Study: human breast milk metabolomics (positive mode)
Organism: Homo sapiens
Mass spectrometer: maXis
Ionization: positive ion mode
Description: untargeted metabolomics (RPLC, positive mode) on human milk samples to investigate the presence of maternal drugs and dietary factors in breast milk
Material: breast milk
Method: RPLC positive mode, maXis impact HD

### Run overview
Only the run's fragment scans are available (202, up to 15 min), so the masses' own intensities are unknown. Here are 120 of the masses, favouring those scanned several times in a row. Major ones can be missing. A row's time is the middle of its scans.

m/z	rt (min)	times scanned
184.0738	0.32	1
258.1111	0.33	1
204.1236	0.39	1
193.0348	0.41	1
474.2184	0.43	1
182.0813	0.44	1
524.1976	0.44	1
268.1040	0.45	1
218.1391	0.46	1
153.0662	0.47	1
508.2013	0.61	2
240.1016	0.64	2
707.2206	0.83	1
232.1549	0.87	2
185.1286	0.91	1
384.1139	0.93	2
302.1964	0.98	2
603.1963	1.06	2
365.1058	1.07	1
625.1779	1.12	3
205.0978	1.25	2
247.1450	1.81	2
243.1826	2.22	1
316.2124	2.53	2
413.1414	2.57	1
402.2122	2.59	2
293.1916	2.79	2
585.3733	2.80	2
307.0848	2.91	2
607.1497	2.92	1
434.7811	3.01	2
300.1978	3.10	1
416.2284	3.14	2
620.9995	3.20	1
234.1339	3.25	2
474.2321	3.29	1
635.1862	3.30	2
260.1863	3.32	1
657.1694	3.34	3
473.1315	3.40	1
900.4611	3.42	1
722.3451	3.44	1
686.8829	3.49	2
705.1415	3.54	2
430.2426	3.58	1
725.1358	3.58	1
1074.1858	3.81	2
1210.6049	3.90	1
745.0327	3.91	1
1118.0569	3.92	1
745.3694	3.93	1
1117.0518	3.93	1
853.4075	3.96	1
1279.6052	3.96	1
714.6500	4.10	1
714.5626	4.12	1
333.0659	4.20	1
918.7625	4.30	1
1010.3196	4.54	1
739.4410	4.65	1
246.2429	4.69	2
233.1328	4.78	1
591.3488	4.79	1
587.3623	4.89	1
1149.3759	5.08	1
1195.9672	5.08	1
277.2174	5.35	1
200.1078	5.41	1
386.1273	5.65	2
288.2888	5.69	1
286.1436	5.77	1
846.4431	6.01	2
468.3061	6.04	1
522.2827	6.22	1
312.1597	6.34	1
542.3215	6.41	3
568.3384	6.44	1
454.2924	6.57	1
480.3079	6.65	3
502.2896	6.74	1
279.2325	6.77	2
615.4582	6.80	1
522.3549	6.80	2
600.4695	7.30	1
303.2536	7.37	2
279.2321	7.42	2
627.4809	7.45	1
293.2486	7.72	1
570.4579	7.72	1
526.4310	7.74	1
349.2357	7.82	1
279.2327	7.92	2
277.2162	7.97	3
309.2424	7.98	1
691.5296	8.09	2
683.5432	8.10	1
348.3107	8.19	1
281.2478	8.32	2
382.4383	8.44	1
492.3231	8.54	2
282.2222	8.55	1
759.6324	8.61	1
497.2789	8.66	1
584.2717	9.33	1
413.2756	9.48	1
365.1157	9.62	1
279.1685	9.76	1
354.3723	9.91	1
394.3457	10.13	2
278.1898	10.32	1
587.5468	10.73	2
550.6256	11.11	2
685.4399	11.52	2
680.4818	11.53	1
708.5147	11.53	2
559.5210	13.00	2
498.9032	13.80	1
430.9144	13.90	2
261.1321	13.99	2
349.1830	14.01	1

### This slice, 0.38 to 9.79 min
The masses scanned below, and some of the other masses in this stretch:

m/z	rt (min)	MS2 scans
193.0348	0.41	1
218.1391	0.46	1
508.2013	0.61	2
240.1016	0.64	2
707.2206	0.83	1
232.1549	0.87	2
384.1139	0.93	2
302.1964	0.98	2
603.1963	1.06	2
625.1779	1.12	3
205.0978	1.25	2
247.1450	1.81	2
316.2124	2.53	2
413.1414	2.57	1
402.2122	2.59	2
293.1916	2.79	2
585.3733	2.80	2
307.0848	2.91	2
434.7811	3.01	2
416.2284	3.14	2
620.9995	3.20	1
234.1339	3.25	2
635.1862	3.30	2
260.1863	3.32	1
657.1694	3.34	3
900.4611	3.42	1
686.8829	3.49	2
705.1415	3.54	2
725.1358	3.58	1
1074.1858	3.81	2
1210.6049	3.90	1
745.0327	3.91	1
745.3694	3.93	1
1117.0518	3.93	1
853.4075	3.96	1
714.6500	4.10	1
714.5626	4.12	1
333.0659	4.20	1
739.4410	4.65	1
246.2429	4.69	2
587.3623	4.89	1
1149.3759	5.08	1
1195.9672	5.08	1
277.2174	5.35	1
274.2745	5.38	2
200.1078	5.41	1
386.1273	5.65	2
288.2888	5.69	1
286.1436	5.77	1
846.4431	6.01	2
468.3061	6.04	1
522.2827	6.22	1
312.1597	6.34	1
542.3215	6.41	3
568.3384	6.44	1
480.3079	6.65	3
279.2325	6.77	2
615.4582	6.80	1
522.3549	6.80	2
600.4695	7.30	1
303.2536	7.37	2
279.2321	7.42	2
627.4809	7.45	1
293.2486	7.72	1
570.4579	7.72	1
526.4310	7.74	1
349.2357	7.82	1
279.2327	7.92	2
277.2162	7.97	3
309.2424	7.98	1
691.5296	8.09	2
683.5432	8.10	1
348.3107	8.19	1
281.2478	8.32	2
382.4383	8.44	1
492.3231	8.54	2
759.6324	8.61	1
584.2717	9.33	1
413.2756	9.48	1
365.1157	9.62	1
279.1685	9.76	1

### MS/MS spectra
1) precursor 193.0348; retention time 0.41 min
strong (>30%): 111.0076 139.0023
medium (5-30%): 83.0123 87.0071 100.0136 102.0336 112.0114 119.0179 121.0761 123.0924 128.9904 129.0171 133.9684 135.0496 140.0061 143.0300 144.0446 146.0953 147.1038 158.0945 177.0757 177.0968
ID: [M+H]+ of C6H8O7; best candidate, uncertain: Citric acid, O=C(O)CC(O)(CC(=O)O)C(=O)O. Confidence 0.58.
Peak formulas, by exact mass: 83.0123 = C4H3O2+ | 87.0071 = C3H3O3+ | 111.0076 = C5H3O3+ | 129.0171 = C5H5O4+ (CH2O2 + H2O lost)
Chance of each structure for C6H8O7 [M+H]+: Citric acid, O=C(O)CC(O)(CC(=O)O)C(=O)O, p=58% | not listed, p=42%

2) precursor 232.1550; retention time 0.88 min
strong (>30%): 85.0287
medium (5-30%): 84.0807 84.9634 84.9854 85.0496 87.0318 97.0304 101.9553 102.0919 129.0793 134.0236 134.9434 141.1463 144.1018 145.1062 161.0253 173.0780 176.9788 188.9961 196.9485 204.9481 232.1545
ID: Composition C11H22NO4+; not identified further. Confidence 0.97.
Peak formulas, by exact mass: 84.0807 = C5H10N+ | 85.0287 = C4H5O2+ | 102.0919 = C5H12NO+ | 144.1018 = C7H14NO2+ (C4H8O2 lost) | 232.1545 = precursor

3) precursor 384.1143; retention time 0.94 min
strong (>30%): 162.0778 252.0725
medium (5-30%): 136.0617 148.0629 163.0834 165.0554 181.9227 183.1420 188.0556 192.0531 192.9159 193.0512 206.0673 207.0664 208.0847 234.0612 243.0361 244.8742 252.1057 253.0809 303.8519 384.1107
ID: C14H17N5O8, [M+H]+: S-N6-succinyladenosine or an isomer (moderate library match). c12ncn(C3OC(CO)C(O)C3O)c1ncnc2NC(CC(=O)O)C(=O)O.
Peak formulas, by exact mass: 148.0629 = C6H6N5+ | 192.0531 = C7H6N5O2+

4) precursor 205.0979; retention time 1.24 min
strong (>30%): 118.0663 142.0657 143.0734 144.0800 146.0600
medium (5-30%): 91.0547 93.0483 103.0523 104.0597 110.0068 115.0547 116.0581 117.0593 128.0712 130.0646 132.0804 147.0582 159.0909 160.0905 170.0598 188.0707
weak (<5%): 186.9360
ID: Tentative: Tryptophan (C11H12N2O2, [M+H]+), NC(Cc1c[nH]c2ccccc12)C(=O)O, or a close isomer.
Peak formulas, by exact mass: 91.0547 = C7H7+ | 115.0547 = C9H7+ (C2H6N2O2 lost) | 118.0663 = C8H8N+ (C3H5NO2 lost) | 130.0646 = C9H8N+ (C2H5NO2 lost) | 132.0804 = C9H10N+ (C2H3NO2 lost) | 142.0657 = C10H8N+ (CH5NO2 lost) | 144.0800 = C10H10N+ (CH3NO2 lost) | 146.0600 = C9H8NO+ (C2H5NO lost) | 159.0909 = C10H11N2+ (CH2O2 lost) | 170.0598 = C11H8NO+ (H2O + NH3 lost) | 188.0707 = C11H10NO2+ (NH3 lost)

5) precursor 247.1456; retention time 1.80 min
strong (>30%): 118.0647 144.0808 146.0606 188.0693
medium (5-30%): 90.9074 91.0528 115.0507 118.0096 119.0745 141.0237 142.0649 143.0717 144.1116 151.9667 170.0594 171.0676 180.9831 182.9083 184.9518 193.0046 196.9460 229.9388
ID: Composition C14H19N2O2+; not identified further. Confidence 1.00.
Peak formulas, by exact mass: 91.0528 = C7H7+ | 115.0507 = C4H7N2O2+ | 118.0647 = C8H8N+ | 142.0649 = C10H8N+ | 144.0808 = C10H10N+ | 146.0606 = C9H8NO+ | 170.0594 = C11H8NO+ | 188.0693 = C11H10NO2+ (C3H9N lost)

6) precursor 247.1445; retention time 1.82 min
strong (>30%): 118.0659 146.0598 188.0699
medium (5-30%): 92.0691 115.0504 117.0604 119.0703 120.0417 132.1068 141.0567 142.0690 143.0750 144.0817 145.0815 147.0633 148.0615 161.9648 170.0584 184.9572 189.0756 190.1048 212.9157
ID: Composition C14H19N2O2+; not identified further. A better scan would help confirm this. Confidence 0.95.
Peak formulas, by exact mass: 115.0504 = C4H7N2O2+ | 118.0659 = C8H8N+ | 144.0817 = C10H10N+ | 146.0598 = C9H8NO+ | 188.0699 = C11H10NO2+ (C3H9N lost)

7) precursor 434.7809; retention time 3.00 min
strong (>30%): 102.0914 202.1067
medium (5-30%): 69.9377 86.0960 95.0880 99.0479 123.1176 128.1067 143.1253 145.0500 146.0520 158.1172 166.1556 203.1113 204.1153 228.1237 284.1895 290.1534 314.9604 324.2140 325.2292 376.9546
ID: Small ions: 123.1176 C9H15+, 86.0960 C5H12N+.

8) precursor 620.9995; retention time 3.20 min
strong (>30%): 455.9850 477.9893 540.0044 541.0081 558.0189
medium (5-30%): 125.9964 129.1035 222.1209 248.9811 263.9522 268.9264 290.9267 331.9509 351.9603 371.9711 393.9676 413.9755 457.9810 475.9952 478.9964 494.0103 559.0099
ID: Likely inorganic or metal-containing ion. A better scan would help confirm this. Confidence 0.78.

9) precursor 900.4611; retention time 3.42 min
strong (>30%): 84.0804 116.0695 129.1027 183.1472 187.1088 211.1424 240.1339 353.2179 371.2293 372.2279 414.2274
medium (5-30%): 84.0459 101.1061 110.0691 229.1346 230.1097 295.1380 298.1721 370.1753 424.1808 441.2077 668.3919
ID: Small ions: 116.0695 C5H10NO2+, 101.1061 C5H13N2+, 84.0804 C5H10N+, 84.0459 C4H6NO+. Possible markers: 84.0804 (lysine or pipecolate immonium), 84.0459 (glutamate or glutamine fragment).

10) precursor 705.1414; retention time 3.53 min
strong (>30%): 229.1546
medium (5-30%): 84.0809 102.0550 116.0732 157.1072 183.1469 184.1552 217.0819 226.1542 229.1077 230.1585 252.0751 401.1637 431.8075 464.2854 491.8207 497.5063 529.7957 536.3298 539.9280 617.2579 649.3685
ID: Small ions: 102.0550 C4H8NO2+, 84.0809 C5H10N+.

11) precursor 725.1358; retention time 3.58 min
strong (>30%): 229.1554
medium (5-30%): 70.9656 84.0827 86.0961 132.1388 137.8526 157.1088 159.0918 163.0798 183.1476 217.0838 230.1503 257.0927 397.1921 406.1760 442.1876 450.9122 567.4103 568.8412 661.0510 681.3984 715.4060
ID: Small ions: 132.1388 C7H18NO+, 86.0961 C5H12N+.

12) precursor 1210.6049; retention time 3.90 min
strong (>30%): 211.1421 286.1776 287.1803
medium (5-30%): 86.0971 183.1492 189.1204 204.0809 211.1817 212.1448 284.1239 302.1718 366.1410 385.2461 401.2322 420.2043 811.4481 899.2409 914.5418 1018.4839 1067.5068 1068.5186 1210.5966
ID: Small ions: 86.0971 C5H12N+.

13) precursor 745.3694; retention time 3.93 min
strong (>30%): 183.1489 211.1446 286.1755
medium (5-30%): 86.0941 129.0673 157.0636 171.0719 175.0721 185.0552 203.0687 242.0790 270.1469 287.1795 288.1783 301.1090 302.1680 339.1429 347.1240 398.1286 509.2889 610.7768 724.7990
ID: Unknown.

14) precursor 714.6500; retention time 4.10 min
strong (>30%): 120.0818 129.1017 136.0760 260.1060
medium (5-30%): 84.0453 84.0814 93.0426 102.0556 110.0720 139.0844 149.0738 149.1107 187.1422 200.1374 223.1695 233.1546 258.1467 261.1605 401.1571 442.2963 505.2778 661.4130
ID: Small ions: 120.0818 C8H10N+, 102.0556 C4H8NO2+, 84.0814 C5H10N+, 84.0453 C4H6NO+. Possible markers: 120.0818 (phenylalanine immonium), 84.0814 (lysine or pipecolate immonium), 84.0453 (glutamate or glutamine fragment).

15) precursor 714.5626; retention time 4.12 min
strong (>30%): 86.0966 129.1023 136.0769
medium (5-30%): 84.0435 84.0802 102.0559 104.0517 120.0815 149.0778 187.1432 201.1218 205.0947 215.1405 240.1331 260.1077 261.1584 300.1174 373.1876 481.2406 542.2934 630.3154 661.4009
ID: Small ions: 120.0815 C8H10N+, 102.0559 C4H8NO2+, 86.0966 C5H12N+, 84.0802 C5H10N+. Possible markers: 120.0815 (phenylalanine immonium), 86.0966 (leucine or isoleucine immonium), 84.0802 (lysine or pipecolate immonium).

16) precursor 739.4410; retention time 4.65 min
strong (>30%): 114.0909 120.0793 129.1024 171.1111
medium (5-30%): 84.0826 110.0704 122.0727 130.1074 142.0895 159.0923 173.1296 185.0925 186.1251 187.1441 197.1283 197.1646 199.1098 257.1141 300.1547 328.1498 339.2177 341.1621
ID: Small ions: 84.0826 C5H10N+. Possible markers: 84.0826 (lysine or pipecolate immonium).

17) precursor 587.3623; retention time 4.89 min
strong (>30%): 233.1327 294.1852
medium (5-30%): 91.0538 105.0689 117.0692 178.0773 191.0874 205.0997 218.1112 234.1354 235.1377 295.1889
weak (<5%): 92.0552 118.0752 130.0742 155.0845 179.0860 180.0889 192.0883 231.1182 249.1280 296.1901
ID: Composition C40H47N2O2+; not identified further. Confidence 0.99.
Peak formulas, by exact mass: 91.0538 = C7H7+ | 105.0689 = C8H9+ | 117.0692 = C9H9+ | 155.0845 = C12H11+ | 191.0874 = C15H11+ | 233.1327 = C18H17+ | 294.1852 = C20H24NO+

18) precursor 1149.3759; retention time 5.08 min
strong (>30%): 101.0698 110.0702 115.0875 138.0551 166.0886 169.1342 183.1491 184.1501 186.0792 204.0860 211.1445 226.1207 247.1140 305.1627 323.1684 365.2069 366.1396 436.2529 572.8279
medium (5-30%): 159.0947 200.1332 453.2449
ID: Small ions: 115.0875 C5H11N2O+, 101.0698 C4H9N2O+.

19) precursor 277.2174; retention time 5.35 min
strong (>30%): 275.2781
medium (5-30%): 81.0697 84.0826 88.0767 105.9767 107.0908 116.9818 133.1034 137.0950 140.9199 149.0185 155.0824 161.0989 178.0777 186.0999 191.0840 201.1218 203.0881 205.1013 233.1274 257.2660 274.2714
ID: Small ions: 84.0826 C5H10N+.

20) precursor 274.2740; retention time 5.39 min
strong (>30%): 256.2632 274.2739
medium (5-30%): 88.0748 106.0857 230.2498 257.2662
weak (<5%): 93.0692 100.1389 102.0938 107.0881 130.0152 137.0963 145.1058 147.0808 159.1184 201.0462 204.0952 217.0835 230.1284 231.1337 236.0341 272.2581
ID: Composition C16H36NO2+; not identified further. Confidence 0.96.
Peak formulas, by exact mass: 88.0748 = C4H10NO+ | 93.0692 = C7H9+ | 106.0857 = C4H12NO2+ | 230.2498 = C14H32NO+ (C2H4O lost) | 256.2632 = C16H34NO+ (H2O lost) | 274.2739 = precursor

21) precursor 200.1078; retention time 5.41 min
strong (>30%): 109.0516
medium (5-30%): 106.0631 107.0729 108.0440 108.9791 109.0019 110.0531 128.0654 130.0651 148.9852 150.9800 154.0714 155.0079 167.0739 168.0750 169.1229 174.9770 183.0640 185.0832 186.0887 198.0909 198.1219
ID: C13H14NO+; most likely C13H13NO as [M+H]+. No structure assigned. Confidence 0.95.
Peak formulas, by exact mass: 108.0440 = C6H6NO+ (C7H8 lost) | 130.0651 = C9H8N+ (C4H6O lost)
Chance of each structure for C13H13NO [M+H]+: p-(p-Toluidino)phenol, Cc1ccc(Nc2ccc(O)cc2)cc1, p=15% | 3-(4-methylanilino)phenol, Cc1ccc(Nc2cccc(O)c2)cc1, p=5% | 4-(3-methylanilino)phenol, Cc1cccc(Nc2ccc(O)cc2)c1, p=4% | not listed, p=76%

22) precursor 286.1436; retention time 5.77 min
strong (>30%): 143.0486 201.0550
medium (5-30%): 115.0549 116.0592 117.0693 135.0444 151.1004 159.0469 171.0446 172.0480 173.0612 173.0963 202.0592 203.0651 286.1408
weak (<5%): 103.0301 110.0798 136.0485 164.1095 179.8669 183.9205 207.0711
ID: Tentative: Piperine (C17H19NO3, [M+H]+), O=C(C=CC=Cc1ccc2c(c1)OCO2)N1CCCCC1, or a close isomer.
Peak formulas, by exact mass: 115.0549 = C9H7+ | 117.0693 = C9H9+ | 135.0444 = C8H7O2+ | 143.0486 = C10H7O+ | 171.0446 = C11H7O2+ | 173.0612 = C11H9O2+ | 201.0550 = C12H9O3+ (C5H11N lost)

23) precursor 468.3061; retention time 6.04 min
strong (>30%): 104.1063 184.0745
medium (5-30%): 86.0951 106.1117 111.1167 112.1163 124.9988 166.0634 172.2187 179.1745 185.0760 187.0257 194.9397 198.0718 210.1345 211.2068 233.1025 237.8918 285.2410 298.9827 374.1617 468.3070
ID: Best ion formula, uncertain: C22H47NO7P+. Confidence 0.84. Class: Glycerophospholipids.
Peak formulas, by exact mass: 86.0951 = C5H12N+ | 104.1063 = C5H14NO+ | 111.1167 = C8H15+ | 124.9988 = C2H6O4P+ | 166.0634 = C5H13NO3P+ | 211.2068 = C14H27O+ | 285.2410 = C17H33O3+ | 468.3070 = precursor

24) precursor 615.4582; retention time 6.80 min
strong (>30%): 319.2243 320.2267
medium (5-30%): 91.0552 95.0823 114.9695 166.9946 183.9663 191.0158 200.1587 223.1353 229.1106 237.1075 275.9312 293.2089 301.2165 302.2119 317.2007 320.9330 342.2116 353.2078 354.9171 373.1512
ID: Composition C36H64NaO6+; not identified further. A better scan would help confirm this. Confidence 0.94.
Peak formulas, by exact mass: 91.0552 = C7H7+ | 166.9946 = C5H4NaO5+ | 223.1353 = C13H19O3+

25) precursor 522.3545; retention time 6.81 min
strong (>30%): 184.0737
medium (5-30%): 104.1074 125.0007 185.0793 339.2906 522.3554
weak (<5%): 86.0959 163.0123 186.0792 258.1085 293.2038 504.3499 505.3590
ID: [M+H]+ of LPC 18:1, C26H52NO7P (rule-based lipid annotation).
Peak formulas, by exact mass: 104.1074 = C5H14NO+ | 125.0007 = C2H6O4P+ | 184.0737 = C5H15NO4P+ | 339.2906 = C21H39O3+ | 522.3554 = precursor

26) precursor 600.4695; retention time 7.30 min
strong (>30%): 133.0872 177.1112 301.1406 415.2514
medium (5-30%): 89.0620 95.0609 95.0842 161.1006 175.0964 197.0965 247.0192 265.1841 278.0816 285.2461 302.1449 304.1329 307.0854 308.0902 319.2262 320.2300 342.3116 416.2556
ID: Composition C30H66NO10+; not identified further. Confidence 1.00.
Peak formulas, by exact mass: 95.0842 = C7H11+ | 133.0872 = C6H13O3+ | 175.0964 = C8H15O4+ | 177.1112 = C8H17O4+ | 197.0965 = C14H13O+ | 319.2262 = C20H31O3+ | 415.2514 = C18H39O10+

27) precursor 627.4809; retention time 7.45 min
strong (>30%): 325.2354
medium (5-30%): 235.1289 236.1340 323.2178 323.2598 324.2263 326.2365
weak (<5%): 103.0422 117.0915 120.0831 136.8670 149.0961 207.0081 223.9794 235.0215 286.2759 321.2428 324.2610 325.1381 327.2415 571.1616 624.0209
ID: Best ion formula, uncertain: C34H68NaO8+. This ion alone may not settle the call. Confidence 0.52.
Peak formulas, by exact mass: 323.2178 = C17H32NaO4+ | 323.2598 = C20H35O3+

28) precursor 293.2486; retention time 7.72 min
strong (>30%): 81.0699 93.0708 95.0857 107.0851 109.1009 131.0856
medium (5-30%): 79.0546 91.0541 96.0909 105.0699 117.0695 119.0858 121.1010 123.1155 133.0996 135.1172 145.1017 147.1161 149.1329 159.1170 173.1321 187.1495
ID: C19H33O2+; most likely C19H32O2 as [M+H]+. No structure assigned. Confidence 0.90.
Peak formulas, by exact mass: 79.0546 = C6H7+ | 81.0699 = C6H9+ | 91.0541 = C7H7+ | 93.0708 = C7H9+ | 95.0857 = C7H11+ | 105.0699 = C8H9+ | 107.0851 = C8H11+ | 109.1009 = C8H13+ | 117.0695 = C9H9+ | 119.0858 = C9H11+ | 121.1010 = C9H13+ | 123.1155 = C9H15+ | 131.0856 = C10H11+ | 135.1172 = C10H15+ | 145.1017 = C11H13+ | 147.1161 = C11H15+ | 149.1329 = C11H17+ | 159.1170 = C12H15+

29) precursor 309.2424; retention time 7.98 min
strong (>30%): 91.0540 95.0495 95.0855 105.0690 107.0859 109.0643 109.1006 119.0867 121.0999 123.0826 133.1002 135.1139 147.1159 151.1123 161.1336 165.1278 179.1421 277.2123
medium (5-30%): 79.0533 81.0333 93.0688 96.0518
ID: Composition C19H33O3+; not identified further. Confidence 1.00.
Peak formulas, by exact mass: 79.0533 = C6H7+ | 81.0333 = C5H5O+ | 91.0540 = C7H7+ | 93.0688 = C7H9+ | 95.0495 = C6H7O+ | 95.0855 = C7H11+ | 105.0690 = C8H9+ | 107.0859 = C8H11+ | 109.0643 = C7H9O+ | 109.1006 = C8H13+ | 119.0867 = C9H11+ | 121.0999 = C9H13+ | 133.1002 = C10H13+ | 147.1159 = C11H15+ | 151.1123 = C10H15O+ | 161.1336 = C12H17+ | 165.1278 = C11H17O+ | 179.1421 = C12H19O+

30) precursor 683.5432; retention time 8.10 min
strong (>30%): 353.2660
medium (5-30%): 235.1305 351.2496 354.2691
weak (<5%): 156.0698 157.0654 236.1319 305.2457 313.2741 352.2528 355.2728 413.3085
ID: Composition C38H76NaO8+; not identified further. Confidence 0.95.
Peak formulas, by exact mass: 351.2496 = C19H36NaO4+

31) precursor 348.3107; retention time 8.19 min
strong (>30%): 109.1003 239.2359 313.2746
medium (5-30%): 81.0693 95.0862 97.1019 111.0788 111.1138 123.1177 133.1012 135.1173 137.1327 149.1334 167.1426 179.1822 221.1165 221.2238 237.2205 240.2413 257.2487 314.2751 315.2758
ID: C19H42NO4+; most likely C19H38O4 as [M+NH4]+. No structure assigned. Confidence 0.99.
Peak formulas, by exact mass: 81.0693 = C6H9+ | 95.0862 = C7H11+ | 97.1019 = C7H13+ | 109.1003 = C8H13+ | 123.1177 = C9H15+ | 133.1012 = C10H13+ | 135.1173 = C10H15+ | 137.1327 = C10H17+ | 149.1334 = C11H17+ | 167.1426 = C11H19O+ | 237.2205 = C16H29O+ | 239.2359 = C16H31O+ | 257.2487 = C16H33O2+ (C3H9NO2 lost) | 313.2746 = C19H37O3+ (H2O + NH3 lost)
Chance of each structure for C19H38O4 [M+NH4]+: Ceratodictyol, CCCCCCCCCCC(O)C=CCCCOCC(O)CO, p=10% | not listed, p=90%

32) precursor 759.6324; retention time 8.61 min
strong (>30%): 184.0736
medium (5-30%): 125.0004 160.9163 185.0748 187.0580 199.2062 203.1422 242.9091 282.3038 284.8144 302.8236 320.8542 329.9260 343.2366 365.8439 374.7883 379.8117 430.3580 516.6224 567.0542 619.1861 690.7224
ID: Best ion formula, uncertain: C43H88N2O6P+. Confidence 0.59.
Peak formulas, by exact mass: 125.0004 = C2H6O4P+ | 184.0736 = C5H15NO4P+ | 199.2062 = C13H27O+ | 203.1422 = C14H19O+

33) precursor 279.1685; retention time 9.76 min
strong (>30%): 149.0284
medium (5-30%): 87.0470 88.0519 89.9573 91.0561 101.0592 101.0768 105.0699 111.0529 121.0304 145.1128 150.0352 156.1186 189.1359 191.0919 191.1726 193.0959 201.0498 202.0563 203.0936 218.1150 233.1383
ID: Not annotated.

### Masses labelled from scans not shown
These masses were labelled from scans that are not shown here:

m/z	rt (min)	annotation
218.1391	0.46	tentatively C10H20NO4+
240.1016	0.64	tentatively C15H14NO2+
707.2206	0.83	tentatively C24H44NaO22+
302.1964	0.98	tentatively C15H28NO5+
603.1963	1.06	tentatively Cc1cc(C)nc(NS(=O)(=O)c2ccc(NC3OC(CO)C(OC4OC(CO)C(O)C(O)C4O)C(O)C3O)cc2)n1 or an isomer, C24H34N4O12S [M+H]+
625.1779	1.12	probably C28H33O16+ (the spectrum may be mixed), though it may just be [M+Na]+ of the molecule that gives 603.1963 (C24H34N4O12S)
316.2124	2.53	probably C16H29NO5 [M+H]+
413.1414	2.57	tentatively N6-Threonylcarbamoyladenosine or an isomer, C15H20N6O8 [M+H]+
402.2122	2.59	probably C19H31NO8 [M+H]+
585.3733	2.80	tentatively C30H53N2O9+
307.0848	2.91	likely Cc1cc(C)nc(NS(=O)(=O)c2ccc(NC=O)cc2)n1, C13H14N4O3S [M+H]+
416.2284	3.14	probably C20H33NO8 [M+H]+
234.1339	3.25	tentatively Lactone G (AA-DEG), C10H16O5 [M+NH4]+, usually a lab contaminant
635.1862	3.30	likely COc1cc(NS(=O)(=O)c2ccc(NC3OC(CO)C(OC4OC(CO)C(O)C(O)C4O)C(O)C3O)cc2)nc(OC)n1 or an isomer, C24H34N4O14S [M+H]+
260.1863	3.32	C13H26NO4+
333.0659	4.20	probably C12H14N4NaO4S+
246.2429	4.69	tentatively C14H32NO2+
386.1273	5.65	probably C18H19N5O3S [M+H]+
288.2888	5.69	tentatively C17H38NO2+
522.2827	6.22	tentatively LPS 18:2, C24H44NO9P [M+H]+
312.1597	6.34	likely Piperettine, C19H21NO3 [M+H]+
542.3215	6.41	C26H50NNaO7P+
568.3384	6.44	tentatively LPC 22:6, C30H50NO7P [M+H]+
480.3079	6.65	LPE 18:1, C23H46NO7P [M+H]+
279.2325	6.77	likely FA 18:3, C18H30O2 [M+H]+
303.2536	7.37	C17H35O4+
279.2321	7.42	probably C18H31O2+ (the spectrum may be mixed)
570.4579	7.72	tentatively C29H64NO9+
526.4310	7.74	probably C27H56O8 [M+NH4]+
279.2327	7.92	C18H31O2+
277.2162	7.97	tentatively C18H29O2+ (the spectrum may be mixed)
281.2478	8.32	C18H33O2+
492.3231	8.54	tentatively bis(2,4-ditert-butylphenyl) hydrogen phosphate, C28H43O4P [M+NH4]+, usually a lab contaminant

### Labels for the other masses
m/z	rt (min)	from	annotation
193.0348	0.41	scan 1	tentatively Citric acid, C6H8O7 [M+H]+
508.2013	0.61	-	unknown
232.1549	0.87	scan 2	C11H22NO4+
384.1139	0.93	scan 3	tentatively S-N6-succinyladenosine or an isomer, C14H17N5O8 [M+H]+
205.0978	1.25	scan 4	tentatively Tryptophan or an isomer, C11H12N2O2 [M+H]+
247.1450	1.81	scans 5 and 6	C14H19N2O2+
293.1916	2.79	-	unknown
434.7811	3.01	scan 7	unknown
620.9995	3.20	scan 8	probably an inorganic or metal-containing ion
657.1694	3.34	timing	probably [M+Na]+ of the molecule that gives 635.1862 (C24H34N4O14S)
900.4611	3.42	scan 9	unknown
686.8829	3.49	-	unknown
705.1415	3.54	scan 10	unknown
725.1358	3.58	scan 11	unknown
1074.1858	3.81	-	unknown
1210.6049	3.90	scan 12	unknown
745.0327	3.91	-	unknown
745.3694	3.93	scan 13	unknown
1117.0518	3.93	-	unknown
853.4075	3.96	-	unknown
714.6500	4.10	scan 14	unknown
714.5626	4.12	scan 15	unknown
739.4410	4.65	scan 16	unknown
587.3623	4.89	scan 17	C40H47N2O2+
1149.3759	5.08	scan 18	unknown
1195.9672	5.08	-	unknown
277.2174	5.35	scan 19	unknown
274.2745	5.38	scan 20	C16H36NO2+
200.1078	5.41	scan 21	probably C13H13NO [M+H]+
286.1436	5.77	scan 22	tentatively Piperine or an isomer, C17H19NO3 [M+H]+
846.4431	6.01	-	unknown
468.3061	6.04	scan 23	tentatively C22H47NO7P+
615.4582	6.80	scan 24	probably C36H64NaO6+
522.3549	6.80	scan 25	LPC 18:1, C26H52NO7P [M+H]+
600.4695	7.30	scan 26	C30H66NO10+
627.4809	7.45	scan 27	tentatively C34H68NaO8+
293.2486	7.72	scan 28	probably C19H32O2 [M+H]+
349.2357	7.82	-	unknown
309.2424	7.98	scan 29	C19H33O3+
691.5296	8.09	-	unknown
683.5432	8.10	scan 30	C38H76NaO8+
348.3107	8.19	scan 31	probably C19H38O4 [M+NH4]+
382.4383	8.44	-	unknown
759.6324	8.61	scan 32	tentatively C43H88N2O6P+
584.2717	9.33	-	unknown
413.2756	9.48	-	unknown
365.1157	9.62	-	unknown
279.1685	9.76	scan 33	unknown

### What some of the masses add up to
- At 3.30 min, 2 masses probably come from one molecule, likely COc1cc(NS(=O)(=O)c2ccc(NC3OC(CO)C(OC4OC(CO)C(O)C(O)C4O)C(O)C3O)cc2)nc(OC)n1 or an isomer (C24H34N4O14S): 635.1862 [M+H]+ and 657.1694 [M+Na]+.